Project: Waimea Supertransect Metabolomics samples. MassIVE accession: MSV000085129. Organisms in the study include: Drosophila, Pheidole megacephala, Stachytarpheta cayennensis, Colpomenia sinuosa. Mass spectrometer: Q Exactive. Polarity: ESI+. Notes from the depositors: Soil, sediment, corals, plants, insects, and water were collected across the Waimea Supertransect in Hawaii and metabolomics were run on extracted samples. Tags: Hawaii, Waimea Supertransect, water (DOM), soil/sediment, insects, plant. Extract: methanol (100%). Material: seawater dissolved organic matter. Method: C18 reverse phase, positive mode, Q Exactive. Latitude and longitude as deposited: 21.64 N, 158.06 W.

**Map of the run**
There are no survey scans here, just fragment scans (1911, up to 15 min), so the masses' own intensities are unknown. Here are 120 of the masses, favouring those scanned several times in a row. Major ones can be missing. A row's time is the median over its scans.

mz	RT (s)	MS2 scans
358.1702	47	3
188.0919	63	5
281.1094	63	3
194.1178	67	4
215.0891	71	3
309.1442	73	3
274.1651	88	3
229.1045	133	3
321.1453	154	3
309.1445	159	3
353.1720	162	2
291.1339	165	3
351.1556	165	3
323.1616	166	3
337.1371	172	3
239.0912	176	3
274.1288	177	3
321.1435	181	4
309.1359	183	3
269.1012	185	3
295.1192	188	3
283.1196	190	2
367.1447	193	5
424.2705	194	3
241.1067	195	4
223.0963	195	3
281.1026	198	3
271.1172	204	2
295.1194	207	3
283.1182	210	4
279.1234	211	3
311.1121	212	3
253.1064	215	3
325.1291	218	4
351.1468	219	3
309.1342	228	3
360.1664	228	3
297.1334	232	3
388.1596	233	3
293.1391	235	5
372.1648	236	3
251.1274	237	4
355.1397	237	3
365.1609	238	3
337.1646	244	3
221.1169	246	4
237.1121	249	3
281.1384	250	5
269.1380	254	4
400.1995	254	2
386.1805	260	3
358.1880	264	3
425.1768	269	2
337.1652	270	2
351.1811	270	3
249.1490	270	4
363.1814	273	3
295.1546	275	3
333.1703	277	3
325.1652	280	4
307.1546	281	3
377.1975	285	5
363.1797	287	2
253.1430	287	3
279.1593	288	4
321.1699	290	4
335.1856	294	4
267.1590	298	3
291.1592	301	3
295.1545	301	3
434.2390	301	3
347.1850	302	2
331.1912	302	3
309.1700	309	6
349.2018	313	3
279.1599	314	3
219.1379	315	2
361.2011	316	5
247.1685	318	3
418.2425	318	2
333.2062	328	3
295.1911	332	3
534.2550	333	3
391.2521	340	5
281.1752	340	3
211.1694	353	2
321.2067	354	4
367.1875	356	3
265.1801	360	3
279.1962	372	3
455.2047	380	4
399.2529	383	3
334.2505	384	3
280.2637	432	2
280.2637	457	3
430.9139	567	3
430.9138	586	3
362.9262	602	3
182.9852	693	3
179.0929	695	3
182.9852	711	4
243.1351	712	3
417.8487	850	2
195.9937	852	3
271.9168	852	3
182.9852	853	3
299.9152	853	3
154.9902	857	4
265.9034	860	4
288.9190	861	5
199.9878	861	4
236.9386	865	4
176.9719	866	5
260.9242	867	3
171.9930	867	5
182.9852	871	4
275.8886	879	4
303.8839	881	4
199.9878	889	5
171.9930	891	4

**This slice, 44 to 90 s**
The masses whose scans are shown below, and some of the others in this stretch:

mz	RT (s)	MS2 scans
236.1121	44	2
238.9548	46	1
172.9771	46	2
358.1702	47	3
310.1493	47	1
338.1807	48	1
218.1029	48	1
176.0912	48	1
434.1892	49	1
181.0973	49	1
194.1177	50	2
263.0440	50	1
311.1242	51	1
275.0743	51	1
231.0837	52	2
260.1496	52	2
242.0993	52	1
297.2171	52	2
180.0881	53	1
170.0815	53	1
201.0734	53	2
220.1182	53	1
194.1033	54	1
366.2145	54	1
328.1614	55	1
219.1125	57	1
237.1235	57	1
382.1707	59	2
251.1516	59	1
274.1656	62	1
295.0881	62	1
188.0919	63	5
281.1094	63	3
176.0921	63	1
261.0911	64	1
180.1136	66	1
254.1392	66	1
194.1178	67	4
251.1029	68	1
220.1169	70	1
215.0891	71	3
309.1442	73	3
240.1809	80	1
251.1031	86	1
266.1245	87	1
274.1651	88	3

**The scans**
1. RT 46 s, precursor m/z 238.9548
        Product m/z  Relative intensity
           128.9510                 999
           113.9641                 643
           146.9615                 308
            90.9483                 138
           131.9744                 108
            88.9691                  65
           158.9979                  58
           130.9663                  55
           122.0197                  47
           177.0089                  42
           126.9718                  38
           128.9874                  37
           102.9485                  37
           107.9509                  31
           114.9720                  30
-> Likely inorganic or metal-containing ion. (p = 0.80)

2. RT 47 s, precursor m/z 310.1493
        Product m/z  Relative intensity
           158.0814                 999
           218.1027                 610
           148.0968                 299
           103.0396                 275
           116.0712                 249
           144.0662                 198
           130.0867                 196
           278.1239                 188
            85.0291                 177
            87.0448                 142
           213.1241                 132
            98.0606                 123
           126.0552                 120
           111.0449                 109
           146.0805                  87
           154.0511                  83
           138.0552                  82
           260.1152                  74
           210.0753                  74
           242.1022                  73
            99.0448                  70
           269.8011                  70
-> Ion C12H24NO8+, likely [M+H]+ of C12H23NO8; structure open. (p = 0.88).
Annotated peaks: 278.1239 C11H20NO7+ (loss of CH4O); 242.1022 C11H16NO5+; 218.1027 C9H16NO5+ (loss of C3H8O3); 158.0814 C7H12NO3+; 154.0511 C7H8NO3+; 148.0968 C6H14NO3+; 144.0662 C6H10NO3+; 138.0552 C7H8NO2+; 130.0867 C6H12NO2+; 126.0552 C6H8NO2+; 116.0712 C5H10NO2+; 111.0449 C6H7O2+; 103.0396 C4H7O3+; 99.0448 C5H7O2+; 98.0606 C5H8NO+; 87.0448 C4H7O2+; 85.0291 C4H5O2+
Chance of each structure for C12H23NO8 [M+H]+: COC1OC(CC2(CO)NCC(O)C2O)C(O)C(O)C1O: 7%; COC1OC(CN2CC(O)C(O)C2CO)C(O)C(O)C1O: 5%; none of these: 88%

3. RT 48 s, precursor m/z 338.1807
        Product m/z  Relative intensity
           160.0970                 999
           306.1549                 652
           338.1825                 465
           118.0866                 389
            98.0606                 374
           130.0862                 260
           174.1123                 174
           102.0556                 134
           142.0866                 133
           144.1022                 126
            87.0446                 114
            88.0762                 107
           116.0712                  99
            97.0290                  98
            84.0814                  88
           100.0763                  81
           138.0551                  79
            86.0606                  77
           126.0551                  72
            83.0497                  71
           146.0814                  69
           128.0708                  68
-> Ion formula C14H28NO8+; adduct and structure open. (p = 1.00). Class: Organooxygen compounds.
Annotated peaks: 338.1825 precursor; 306.1549 C13H24NO7+ (loss of CH4O); 174.1123 C8H16NO3+; 160.0970 C7H14NO3+; 146.0814 C6H12NO3+; 144.1022 C7H14NO2+; 142.0866 C7H12NO2+; 138.0551 C7H8NO2+; 130.0862 C6H12NO2+; 128.0708 C6H10NO2+; 126.0551 C6H8NO2+; 118.0866 C5H12NO2+; 116.0712 C5H10NO2+; 102.0556 C4H8NO2+; 100.0763 C5H10NO+; 98.0606 C5H8NO+; 97.0290 C5H5O2+; 88.0762 C4H10NO+; 87.0446 C4H7O2+; 86.0606 C4H8NO+; 84.0814 C5H10N+; 83.0497 C5H7O+

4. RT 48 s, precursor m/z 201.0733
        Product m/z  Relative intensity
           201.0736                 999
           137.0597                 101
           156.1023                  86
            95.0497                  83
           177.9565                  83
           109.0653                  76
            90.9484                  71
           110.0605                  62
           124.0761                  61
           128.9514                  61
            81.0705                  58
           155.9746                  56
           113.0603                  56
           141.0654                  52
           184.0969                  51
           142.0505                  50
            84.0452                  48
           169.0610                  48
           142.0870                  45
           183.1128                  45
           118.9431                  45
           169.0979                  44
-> Likely inorganic or metal-containing ion. A better scan would help confirm this. (p = 0.78)

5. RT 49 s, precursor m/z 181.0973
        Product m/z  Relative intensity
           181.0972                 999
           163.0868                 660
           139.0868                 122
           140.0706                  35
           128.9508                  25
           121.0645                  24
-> Ion formula C9H13N2O2+; adduct and structure open. (p = 1.00).
Annotated peaks: 181.0972 precursor; 163.0868 C9H11N2O+ (loss of H2O); 140.0706 C7H10NO2+ (loss of C2H3N); 139.0868 C7H11N2O+ (loss of C2H2O)

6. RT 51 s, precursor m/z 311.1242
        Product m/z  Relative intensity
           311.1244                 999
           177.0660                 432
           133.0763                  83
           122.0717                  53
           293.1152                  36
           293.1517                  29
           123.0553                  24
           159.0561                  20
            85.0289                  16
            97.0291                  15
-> Ion C14H19N2O6+, likely [M+H]+ of C14H18N2O6; structure open. (p = 0.93). Class: Benzimidazoles.
Annotated peaks: 311.1244 precursor; 293.1152 C14H17N2O5+ (loss of H2O); 177.0660 C9H9N2O2+; 159.0561 C9H7N2O+; 133.0763 C8H9N2+; 123.0553 C6H7N2O+

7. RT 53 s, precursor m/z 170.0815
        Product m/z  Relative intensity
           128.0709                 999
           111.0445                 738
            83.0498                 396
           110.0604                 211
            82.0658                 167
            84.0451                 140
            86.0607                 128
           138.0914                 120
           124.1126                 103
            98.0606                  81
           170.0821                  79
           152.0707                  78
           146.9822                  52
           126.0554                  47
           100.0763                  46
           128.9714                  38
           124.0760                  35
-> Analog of 2-Acetamidophenol (CC(=O)Nc1ccccc1O); mass difference +18.0106, +H2O. (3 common, 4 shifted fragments) That gives C8H12NO3+. Reads as water added: a hydrated form, or a less dehydrated ion of the same compound. Treat the relationship as a lead only.
Annotated peaks: 170.0821 precursor; 152.0707 C8H10NO2+ (loss of H2O); 128.0709 C6H10NO2+ (loss of C2H2O); 111.0445 C6H7O2+ (loss of C2H5NO); 110.0604 C6H8NO+ (loss of C2H4O2); 100.0763 C5H10NO+ (loss of C3H2O2); 98.0606 C5H8NO+ (loss of C3H4O2); 83.0498 C5H7O+ (loss of C3H5NO2); 82.0658 C5H8N+ (loss of C3H4O3)

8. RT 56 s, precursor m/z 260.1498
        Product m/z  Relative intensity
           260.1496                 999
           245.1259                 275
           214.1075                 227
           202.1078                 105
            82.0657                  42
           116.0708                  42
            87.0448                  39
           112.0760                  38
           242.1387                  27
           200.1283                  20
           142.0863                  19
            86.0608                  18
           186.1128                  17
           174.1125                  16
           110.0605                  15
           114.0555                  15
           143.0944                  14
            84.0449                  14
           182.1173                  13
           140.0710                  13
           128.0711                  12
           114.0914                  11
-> Ion formula C12H22NO5+; adduct and structure open. (p = 0.99).
Annotated peaks: 260.1496 precursor; 242.1387 C12H20NO4+ (loss of H2O); 214.1075 C10H16NO4+ (loss of C2H6O); 202.1078 C9H16NO4+ (loss of C3H6O); 200.1283 C10H18NO3+ (loss of C2H4O2); 186.1128 C9H16NO3+ (loss of C3H6O2); 182.1173 C10H16NO2+ (loss of C2H6O3); 174.1125 C8H16NO3+ (loss of C4H6O2); 142.0863 C7H12NO2+; 140.0710 C7H10NO2+; 128.0711 C6H10NO2+; 116.0708 C5H10NO2+; 114.0914 C6H12NO+; 114.0555 C5H8NO2+; 112.0760 C6H10NO+; 110.0605 C6H8NO+; 87.0448 C4H7O2+; 86.0608 C4H8NO+; 84.0449 C4H6NO+; 82.0657 C5H8N+

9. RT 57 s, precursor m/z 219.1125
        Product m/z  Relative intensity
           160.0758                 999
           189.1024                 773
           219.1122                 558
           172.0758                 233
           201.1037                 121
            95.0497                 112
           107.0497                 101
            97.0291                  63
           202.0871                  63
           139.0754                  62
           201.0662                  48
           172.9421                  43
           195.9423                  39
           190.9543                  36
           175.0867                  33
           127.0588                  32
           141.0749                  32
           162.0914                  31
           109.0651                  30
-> Ion formula C12H15N2O2+; adduct and structure open. (p = 1.00).
Annotated peaks: 219.1122 precursor; 202.0871 C12H12NO2+ (loss of NH3); 201.1037 C12H13N2O+ (loss of H2O); 189.1024 C11H13N2O+ (loss of CH2O); 172.0758 C11H10NO+ (loss of CH5NO); 160.0758 C10H10NO+ (loss of C2H5NO); 139.0754 C8H11O2+ (loss of C4H4N2); 107.0497 C7H7O+; 97.0291 C5H5O2+; 95.0497 C6H7O+

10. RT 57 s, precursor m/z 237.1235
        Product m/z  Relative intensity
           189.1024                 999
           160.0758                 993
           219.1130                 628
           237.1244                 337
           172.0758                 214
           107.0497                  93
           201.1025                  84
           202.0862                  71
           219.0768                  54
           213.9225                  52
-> Ion formula C12H17N2O3+; adduct and structure open. (p = 0.99).
Annotated peaks: 237.1244 precursor; 219.1130 C12H15N2O2+ (loss of H2O); 202.0862 C12H12NO2+ (loss of H2O + NH3); 201.1025 C12H13N2O+ (loss of 2 H2O); 189.1024 C11H13N2O+ (loss of CH4O2); 172.0758 C11H10NO+; 160.0758 C10H10NO+ (loss of C2H7NO2); 107.0497 C7H7O+

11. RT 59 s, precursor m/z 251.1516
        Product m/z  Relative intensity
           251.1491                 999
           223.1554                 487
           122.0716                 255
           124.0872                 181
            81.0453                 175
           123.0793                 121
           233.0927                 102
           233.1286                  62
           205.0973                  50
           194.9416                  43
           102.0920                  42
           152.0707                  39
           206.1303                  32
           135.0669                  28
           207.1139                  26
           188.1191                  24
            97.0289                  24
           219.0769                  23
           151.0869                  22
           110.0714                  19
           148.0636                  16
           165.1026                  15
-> Fragments with one fitting formula: 135.0669 C6H7N4+, 124.0872 C6H10N3+, 122.0716 C6H8N3+, 102.0920 C5H12NO+, 81.0453 C4H5N2+.

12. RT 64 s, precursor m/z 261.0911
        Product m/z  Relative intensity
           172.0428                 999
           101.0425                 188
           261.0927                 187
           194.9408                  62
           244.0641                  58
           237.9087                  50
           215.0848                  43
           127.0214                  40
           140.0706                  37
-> Ion C10H17N2O4S+, likely [M+H]+ of C10H16N2O4S; structure open. (p = 0.92). Class: Carboxylic acids and derivatives.
Annotated peaks: 261.0927 precursor; 244.0641 C10H14NO4S+ (loss of NH3); 215.0848 C9H15N2O2S+ (loss of CH2O2); 172.0428 C7H10NO2S+ (loss of C3H7NO2); 127.0214 C6H7OS+; 101.0425 C5H9S+

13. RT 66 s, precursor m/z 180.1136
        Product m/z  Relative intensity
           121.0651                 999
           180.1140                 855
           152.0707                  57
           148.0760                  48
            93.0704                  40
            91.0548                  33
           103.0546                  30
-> Ion C9H14N3O+, likely [M+H]+ of C9H13N3O; structure open. (p = 0.87).
Annotated peaks: 180.1140 precursor; 121.0651 C8H9O+ (loss of CH5N3)

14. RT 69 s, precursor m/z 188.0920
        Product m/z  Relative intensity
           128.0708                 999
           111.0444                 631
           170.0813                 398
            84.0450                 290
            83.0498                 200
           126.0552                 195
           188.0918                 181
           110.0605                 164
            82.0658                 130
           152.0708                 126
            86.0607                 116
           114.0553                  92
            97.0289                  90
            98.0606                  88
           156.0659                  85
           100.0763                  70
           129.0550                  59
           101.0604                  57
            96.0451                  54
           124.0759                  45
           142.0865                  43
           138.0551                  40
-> Ion formula C8H14NO4+; adduct and structure open. (p = 1.00). Class: Organooxygen compounds. May be an in-source fragment.
Annotated peaks: 188.0918 precursor; 170.0813 C8H12NO3+ (loss of H2O); 156.0659 C7H10NO3+ (loss of CH4O); 152.0708 C8H10NO2+ (loss of 2 H2O); 142.0865 C7H12NO2+ (loss of CH2O2); 129.0550 C6H9O3+ (loss of C2H5NO); 128.0708 C6H10NO2+ (loss of C2H4O2); 126.0552 C6H8NO2+ (loss of C2H6O2); 124.0759 C7H10NO+ (loss of CH2O2 + H2O); 114.0553 C5H8NO2+ (loss of C3H6O2); 111.0444 C6H7O2+ (loss of C2H7NO2); 110.0605 C6H8NO+ (loss of C2H6O3); 101.0604 C5H9O2+ (loss of C3H5NO2); 100.0763 C5H10NO+ (loss of C3H4O3); 98.0606 C5H8NO+ (loss of C3H6O3); 97.0289 C5H5O2+ (loss of C3H9NO2); 96.0451 C5H6NO+ (loss of C3H8O3); 86.0607 C4H8NO+; 84.0450 C4H6NO+; 83.0498 C5H7O+; 82.0658 C5H8N+

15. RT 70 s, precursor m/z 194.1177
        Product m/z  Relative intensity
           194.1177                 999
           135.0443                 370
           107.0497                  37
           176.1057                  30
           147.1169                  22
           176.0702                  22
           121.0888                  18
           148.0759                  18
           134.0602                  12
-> Ion formula C11H16NO2+; adduct and structure open. (p = 1.00).
Annotated peaks: 194.1177 precursor; 148.0759 C9H10NO+ (loss of C2H6O); 135.0443 C8H7O2+ (loss of C3H9N); 107.0497 C7H7O+ (loss of C4H9NO)

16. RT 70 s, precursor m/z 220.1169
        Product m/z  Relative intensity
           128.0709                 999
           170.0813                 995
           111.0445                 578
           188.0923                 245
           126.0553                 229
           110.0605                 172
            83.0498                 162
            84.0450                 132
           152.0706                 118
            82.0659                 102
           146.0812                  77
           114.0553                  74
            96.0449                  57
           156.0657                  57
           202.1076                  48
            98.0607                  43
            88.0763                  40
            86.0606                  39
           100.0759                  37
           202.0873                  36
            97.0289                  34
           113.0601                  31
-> Ion C9H18NO5+, likely [M+H]+ of C9H17NO5; structure open. (p = 0.99). Class: Organooxygen compounds.
Annotated peaks: 202.1076 C9H16NO4+ (loss of H2O); 188.0923 C8H14NO4+ (loss of CH4O); 170.0813 C8H12NO3+; 156.0657 C7H10NO3+; 152.0706 C8H10NO2+; 146.0812 C6H12NO3+ (loss of C3H6O2); 128.0709 C6H10NO2+ (loss of C3H8O3); 126.0553 C6H8NO2+; 114.0553 C5H8NO2+; 111.0445 C6H7O2+; 110.0605 C6H8NO+; 98.0607 C5H8NO+; 96.0449 C5H6NO+; 88.0763 C4H10NO+; 84.0450 C4H6NO+; 83.0498 C5H7O+; 82.0659 C5H8N+

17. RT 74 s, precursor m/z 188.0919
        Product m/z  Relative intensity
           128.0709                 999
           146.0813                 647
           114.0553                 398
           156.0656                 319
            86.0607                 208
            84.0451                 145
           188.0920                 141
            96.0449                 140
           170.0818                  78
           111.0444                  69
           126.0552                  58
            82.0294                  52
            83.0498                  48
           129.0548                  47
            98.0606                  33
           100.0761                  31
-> Ion formula C8H14NO4+; adduct and structure open. (p = 1.00). Class: Organooxygen compounds. May be an in-source fragment.
Annotated peaks: 188.0920 precursor; 170.0818 C8H12NO3+ (loss of H2O); 156.0656 C7H10NO3+ (loss of CH4O); 146.0813 C6H12NO3+ (loss of C2H2O); 129.0548 C6H9O3+ (loss of C2H5NO); 128.0709 C6H10NO2+ (loss of C2H4O2); 126.0552 C6H8NO2+ (loss of C2H6O2); 114.0553 C5H8NO2+ (loss of C3H6O2); 111.0444 C6H7O2+ (loss of C2H7NO2); 96.0449 C5H6NO+ (loss of C3H8O3); 86.0607 C4H8NO+; 84.0451 C4H6NO+; 83.0498 C5H7O+; 82.0294 C4H4NO+

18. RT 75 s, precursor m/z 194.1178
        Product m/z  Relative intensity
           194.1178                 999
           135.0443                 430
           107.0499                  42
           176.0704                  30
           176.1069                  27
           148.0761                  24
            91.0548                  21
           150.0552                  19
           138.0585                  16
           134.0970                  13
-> Ion formula C11H16NO2+; adduct and structure open. (p = 1.00).
Annotated peaks: 194.1178 precursor; 176.1069 C11H14NO+ (loss of H2O); 150.0552 C8H8NO2+ (loss of C3H8); 148.0761 C9H10NO+ (loss of C2H6O); 135.0443 C8H7O2+ (loss of C3H9N); 107.0499 C7H7O+ (loss of C4H9NO); 91.0548 C7H7+

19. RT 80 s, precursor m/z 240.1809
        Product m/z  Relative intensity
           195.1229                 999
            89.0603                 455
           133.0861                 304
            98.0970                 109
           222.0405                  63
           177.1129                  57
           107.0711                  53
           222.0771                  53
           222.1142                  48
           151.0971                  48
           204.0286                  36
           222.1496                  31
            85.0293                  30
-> Ion C10H26NO5+, likely [M+NH4]+ of C10H22O5; structure open. (p = 0.92). Class: Organooxygen compounds.
Annotated peaks: 195.1229 C8H19O5+ (loss of C2H7N); 177.1129 C8H17O4+; 151.0971 C6H15O4+ (loss of C4H11NO); 107.0711 C4H11O3+; 89.0603 C4H9O2+
Chance of each structure for C10H22O5 [M+NH4]+: 3,6,9,12-Tetraoxatetradecan-1-ol, CCOCCOCCOCCOCCO: 43%; none of these: 57%

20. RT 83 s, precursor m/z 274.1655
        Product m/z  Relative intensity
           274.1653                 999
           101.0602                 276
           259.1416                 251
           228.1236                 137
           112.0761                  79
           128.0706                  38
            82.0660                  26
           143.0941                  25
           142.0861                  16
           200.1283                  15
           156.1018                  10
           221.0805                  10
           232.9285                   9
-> C13H24NO5+ fits the precursor's mass; [M+H]+ of C13H23NO5. Structure not assigned.
Annotated peaks: 274.1653 precursor; 228.1236 C11H18NO4+ (loss of C2H6O); 200.1283 C10H18NO3+ (loss of C3H6O2); 142.0861 C7H12NO2+; 128.0706 C6H10NO2+; 112.0761 C6H10NO+; 101.0602 C5H9O2+; 82.0660 C5H8N+

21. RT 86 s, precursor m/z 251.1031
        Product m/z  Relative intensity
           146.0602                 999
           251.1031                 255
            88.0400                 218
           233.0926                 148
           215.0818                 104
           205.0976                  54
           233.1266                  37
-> Ion C12H15N2O4+, likely [M+H]+ of C12H14N2O4; structure open. (p = 0.79).
Annotated peaks: 251.1031 precursor; 233.0926 C12H13N2O3+ (loss of H2O); 215.0818 C12H11N2O2+ (loss of 2 H2O); 205.0976 C11H13N2O2+ (loss of CH2O2); 146.0602 C9H8NO+; 88.0400 C3H6NO2+
Chance of each structure for C12H14N2O4 [M+H]+: COC(=O)C(N)CC1(O)C(=O)Nc2ccccc21 (in silico): 10%; none of these: 90%

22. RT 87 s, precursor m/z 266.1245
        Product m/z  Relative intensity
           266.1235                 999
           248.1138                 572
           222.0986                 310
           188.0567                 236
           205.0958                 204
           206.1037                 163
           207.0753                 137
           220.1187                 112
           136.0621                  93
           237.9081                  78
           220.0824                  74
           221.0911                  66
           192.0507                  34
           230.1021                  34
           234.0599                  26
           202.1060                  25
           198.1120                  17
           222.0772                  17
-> Precursor loses H2O to 248.1138, C2H6O to 220.0824, C2H4O2 to 206.1037. Fragments with one fitting formula: 136.0621 C5H6N5+. Commonly read as 136.0621 (protonated adenine), though other structures fit.

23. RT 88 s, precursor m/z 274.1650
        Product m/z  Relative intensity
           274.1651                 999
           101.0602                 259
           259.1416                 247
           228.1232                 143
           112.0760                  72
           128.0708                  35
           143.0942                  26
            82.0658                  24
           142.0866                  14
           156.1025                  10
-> Formula C13H23NO5 ([M+H]+), rings plus double bonds: 3. No structure assigned.
Annotated peaks: 274.1651 precursor; 228.1232 C11H18NO4+ (loss of C2H6O); 142.0866 C7H12NO2+; 128.0708 C6H10NO2+; 112.0760 C6H10NO+; 101.0602 C5H9O2+; 82.0658 C5H8N+

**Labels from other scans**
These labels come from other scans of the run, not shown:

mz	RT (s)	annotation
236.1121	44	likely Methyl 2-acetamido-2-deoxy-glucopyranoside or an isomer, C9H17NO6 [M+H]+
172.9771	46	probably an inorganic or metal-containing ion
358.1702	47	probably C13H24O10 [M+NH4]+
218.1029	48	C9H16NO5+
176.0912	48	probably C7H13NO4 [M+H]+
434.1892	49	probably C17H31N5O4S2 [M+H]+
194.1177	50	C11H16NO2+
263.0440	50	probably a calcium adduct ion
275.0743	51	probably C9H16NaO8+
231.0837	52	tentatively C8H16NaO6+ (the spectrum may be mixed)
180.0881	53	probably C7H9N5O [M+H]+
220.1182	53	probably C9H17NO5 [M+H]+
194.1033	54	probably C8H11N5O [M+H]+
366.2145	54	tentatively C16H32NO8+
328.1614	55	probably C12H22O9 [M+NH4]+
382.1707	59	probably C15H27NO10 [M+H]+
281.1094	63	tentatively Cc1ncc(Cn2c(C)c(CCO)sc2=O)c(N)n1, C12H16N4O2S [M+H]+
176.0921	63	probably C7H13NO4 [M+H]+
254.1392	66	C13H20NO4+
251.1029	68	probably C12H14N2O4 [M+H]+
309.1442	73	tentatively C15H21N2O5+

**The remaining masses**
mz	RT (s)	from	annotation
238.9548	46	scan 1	probably an inorganic or metal-containing ion
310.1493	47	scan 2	probably C12H23NO8 [M+H]+
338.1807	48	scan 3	C14H28NO8+
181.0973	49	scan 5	C9H13N2O2+
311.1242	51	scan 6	probably C14H18N2O6 [M+H]+
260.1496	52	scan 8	C12H22NO5+
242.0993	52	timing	probably [M+Na]+ of the molecule that gives 220.1182 (C9H17NO5)
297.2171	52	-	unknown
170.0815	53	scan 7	C8H12NO3+
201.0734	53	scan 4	probably an inorganic or metal-containing ion
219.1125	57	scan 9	C12H15N2O2+
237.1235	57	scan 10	C12H17N2O3+
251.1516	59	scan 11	unknown
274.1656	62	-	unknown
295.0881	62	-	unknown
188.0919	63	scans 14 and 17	C8H14NO4+
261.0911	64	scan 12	probably C10H16N2O4S [M+H]+
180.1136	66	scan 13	probably C9H13N3O [M+H]+
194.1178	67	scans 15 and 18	C11H16NO2+
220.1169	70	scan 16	probably C9H17NO5 [M+H]+
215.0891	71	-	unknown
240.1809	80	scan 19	probably C10H22O5 [M+NH4]+
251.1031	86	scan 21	probably C12H14N2O4 [M+H]+
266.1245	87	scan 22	unknown
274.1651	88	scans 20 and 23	probably C13H23NO5 [M+H]+

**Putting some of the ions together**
- At 53 s, 2 masses probably come from one molecule, C9H17NO5: 220.1182 [M+H]+ and 242.0993 [M+Na]+.